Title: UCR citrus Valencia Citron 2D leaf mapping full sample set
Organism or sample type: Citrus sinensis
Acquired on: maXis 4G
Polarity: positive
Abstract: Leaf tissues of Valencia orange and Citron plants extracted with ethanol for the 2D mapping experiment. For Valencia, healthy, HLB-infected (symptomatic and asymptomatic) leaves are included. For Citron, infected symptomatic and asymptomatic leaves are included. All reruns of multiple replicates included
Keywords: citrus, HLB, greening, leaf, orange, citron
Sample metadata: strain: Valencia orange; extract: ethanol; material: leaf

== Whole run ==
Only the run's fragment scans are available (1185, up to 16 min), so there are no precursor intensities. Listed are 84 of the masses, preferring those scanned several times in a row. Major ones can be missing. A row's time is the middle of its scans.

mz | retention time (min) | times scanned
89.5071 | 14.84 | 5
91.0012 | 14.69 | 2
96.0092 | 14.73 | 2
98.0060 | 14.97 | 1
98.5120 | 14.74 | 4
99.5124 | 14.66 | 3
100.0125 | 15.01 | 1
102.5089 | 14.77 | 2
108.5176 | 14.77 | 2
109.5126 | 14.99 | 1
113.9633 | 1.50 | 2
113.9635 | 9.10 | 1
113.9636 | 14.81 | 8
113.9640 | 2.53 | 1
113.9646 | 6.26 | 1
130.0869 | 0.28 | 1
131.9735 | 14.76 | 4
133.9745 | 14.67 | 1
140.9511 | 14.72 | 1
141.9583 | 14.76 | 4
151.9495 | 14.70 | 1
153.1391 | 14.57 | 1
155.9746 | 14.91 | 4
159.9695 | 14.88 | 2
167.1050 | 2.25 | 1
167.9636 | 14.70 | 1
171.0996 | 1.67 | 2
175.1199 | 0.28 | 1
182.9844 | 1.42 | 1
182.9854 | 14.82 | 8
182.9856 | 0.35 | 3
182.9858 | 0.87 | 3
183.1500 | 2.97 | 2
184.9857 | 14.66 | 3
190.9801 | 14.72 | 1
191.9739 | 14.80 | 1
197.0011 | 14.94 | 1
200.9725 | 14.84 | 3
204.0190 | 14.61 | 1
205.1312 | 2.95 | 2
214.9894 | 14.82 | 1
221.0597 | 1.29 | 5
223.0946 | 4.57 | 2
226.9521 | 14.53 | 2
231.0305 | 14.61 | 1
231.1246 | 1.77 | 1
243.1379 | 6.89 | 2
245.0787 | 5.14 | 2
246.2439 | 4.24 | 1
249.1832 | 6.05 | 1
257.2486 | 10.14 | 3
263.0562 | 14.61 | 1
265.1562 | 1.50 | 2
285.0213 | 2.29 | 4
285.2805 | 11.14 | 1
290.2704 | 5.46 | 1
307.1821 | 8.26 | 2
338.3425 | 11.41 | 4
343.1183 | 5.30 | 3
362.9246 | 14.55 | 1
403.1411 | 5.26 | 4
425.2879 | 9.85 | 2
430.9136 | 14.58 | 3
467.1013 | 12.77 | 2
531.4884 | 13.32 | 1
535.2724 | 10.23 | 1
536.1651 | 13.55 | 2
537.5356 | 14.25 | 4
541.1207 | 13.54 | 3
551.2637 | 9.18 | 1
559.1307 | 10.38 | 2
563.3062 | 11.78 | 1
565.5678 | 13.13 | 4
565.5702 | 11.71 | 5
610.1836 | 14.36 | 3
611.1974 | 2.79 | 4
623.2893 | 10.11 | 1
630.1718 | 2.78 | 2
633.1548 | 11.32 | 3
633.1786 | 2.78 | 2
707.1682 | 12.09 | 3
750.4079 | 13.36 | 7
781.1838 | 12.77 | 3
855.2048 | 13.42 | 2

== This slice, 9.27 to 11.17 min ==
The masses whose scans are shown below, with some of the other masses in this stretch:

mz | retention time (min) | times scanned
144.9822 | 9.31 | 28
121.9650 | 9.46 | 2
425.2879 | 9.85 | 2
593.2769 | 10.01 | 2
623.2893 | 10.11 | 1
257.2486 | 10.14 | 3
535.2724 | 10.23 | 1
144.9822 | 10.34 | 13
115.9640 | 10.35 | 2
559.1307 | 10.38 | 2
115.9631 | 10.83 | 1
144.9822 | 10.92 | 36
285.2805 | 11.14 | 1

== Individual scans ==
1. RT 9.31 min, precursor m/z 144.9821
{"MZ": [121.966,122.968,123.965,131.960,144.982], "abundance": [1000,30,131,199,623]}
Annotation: Likely inorganic or metal-containing ion. Estimated probability 0.80.

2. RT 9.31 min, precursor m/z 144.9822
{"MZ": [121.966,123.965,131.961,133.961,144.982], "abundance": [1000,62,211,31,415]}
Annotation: Likely inorganic or metal-containing ion. Estimated probability 0.80.

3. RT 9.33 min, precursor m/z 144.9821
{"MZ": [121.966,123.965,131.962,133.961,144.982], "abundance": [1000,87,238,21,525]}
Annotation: Likely inorganic or metal-containing ion. Estimated probability 0.80.

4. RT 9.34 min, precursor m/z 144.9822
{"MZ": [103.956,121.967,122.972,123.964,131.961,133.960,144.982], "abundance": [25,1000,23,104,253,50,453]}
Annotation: Likely inorganic or metal-containing ion. Estimated probability 0.80.

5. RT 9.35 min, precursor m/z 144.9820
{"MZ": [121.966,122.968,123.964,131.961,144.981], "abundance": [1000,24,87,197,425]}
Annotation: Likely inorganic or metal-containing ion. Estimated probability 0.80.

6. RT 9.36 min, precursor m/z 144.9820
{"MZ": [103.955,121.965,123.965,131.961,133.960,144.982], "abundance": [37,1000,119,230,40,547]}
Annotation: Likely inorganic or metal-containing ion. Estimated probability 0.80.

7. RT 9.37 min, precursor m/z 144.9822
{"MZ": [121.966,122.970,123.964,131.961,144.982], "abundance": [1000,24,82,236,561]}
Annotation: Likely inorganic or metal-containing ion. Estimated probability 0.80.

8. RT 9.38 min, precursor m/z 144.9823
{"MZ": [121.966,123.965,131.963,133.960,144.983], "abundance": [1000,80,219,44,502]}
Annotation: Likely inorganic or metal-containing ion. Estimated probability 0.80.

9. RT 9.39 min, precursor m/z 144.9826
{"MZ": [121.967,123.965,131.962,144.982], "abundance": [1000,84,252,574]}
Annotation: Ion formula probably C2H7ClO3P+. This scan alone may not settle the call. Much of the strong signal is not assigned to this ion.

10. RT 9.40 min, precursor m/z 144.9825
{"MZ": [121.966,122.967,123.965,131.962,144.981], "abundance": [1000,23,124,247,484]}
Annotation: Likely inorganic or metal-containing ion. Estimated probability 0.80.

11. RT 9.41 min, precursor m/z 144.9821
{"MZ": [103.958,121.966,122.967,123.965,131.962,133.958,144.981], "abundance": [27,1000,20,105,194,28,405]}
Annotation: Likely inorganic or metal-containing ion. Estimated probability 0.80.

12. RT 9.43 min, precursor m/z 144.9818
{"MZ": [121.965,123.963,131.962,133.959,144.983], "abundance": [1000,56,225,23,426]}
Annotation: Likely inorganic or metal-containing ion. Estimated probability 0.80.

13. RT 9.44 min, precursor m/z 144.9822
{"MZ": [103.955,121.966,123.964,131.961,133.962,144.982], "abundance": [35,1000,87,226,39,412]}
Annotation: Likely inorganic or metal-containing ion. Estimated probability 0.80.

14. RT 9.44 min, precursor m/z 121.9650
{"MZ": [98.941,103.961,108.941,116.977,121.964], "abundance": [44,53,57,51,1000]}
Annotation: Likely inorganic or metal-containing ion. This scan alone may not settle the call. Estimated probability 0.74.

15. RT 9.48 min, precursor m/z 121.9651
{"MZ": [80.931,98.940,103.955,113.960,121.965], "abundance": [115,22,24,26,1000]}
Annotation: Likely inorganic or metal-containing ion. Estimated probability 0.80.

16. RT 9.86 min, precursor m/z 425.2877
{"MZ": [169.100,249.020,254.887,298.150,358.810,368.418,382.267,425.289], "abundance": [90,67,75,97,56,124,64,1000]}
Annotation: Ion formula probably C22H42NaO6+. Another ion of the same compound would help confirm this.

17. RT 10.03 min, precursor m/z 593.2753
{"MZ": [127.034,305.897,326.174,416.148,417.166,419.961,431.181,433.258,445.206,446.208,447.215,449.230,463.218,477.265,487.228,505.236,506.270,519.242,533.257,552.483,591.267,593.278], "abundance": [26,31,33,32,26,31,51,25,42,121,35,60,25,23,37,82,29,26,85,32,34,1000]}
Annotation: Ion formula probably C35H37N4O5+. This scan alone may not settle the call. Estimated probability 0.77.
Peaks: 326.174: C20H24NO3+; 416.148: C25H22NO5+; 506.270: C34H36NO3+ (CHN3O2 lost); 519.242: C32H31N4O3+ (C3H6O2 lost); 533.257: C33H33N4O3+ (C2H4O2 lost); 593.278: C35H37N4O5+ (precursor)

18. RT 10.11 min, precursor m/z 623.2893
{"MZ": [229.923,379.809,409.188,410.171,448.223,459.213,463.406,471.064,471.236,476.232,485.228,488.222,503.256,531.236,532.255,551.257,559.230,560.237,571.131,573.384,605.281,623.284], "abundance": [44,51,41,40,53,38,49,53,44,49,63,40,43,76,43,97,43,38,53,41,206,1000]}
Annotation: Ion formula probably C36H39N4O6+. This scan alone may not settle the call. Estimated probability 0.78.
Peaks: 471.236: C28H31N4O3+; 476.232: C31H30N3O2+; 488.222: C33H30NO3+; 531.236: C33H31N4O3+ (C3H8O3 lost); 559.230: C34H31N4O4+; 623.284: C36H39N4O6+ (precursor)

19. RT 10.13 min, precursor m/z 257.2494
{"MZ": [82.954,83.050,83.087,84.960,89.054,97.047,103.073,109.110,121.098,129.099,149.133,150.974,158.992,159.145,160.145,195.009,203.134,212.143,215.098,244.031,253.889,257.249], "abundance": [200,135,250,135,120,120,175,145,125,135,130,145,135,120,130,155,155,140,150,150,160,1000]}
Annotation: Composition C16H33O2+; not identified further. This scan alone may not settle the call. Much of the strong signal is not assigned to this ion.

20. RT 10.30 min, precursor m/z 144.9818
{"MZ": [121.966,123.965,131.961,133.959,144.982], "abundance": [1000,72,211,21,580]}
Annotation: Likely inorganic or metal-containing ion. Estimated probability 0.80.

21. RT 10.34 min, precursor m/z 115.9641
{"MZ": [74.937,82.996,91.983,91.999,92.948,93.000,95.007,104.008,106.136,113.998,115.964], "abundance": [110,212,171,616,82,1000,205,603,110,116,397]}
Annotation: Likely inorganic or metal-containing ion. This scan alone may not settle the call. Estimated probability 0.53.

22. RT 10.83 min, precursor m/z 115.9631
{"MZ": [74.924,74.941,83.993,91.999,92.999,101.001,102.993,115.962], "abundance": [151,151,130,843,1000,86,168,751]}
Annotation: Likely inorganic or metal-containing ion. This scan alone may not settle the call. Estimated probability 0.64.

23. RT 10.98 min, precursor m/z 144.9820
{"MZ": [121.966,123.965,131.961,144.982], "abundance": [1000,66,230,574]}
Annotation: Likely inorganic or metal-containing ion. Estimated probability 0.80.

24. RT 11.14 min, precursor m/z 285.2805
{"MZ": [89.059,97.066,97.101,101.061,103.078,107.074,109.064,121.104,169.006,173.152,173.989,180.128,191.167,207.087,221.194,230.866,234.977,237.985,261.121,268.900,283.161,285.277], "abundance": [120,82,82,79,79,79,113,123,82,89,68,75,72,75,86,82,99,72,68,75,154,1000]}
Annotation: Composition C18H37O2+; not identified further. This scan alone may not settle the call.

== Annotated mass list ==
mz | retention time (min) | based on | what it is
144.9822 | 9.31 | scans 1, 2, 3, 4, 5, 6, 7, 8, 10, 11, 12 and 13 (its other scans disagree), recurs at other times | probably an inorganic or metal-containing ion (perhaps background, or a peak's tail)
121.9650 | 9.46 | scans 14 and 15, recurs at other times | probably an inorganic or metal-containing ion (perhaps background, or a peak's tail)
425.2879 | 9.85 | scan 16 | tentatively C22H42NaO6+
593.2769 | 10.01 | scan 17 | tentatively C35H37N4O5+
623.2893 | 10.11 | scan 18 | tentatively C36H39N4O6+
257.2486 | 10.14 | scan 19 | probably C16H33O2+ (the spectrum may be mixed)
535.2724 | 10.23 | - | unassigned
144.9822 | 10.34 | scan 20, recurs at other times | probably an inorganic or metal-containing ion (perhaps background, or a peak's tail)
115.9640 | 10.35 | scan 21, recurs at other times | probably an inorganic or metal-containing ion (perhaps background, or a peak's tail)
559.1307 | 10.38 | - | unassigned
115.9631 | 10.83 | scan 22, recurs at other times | probably an inorganic or metal-containing ion (perhaps background, or a peak's tail)
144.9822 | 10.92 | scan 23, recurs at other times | probably an inorganic or metal-containing ion (perhaps background, or a peak's tail)
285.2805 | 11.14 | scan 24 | probably C18H37O2+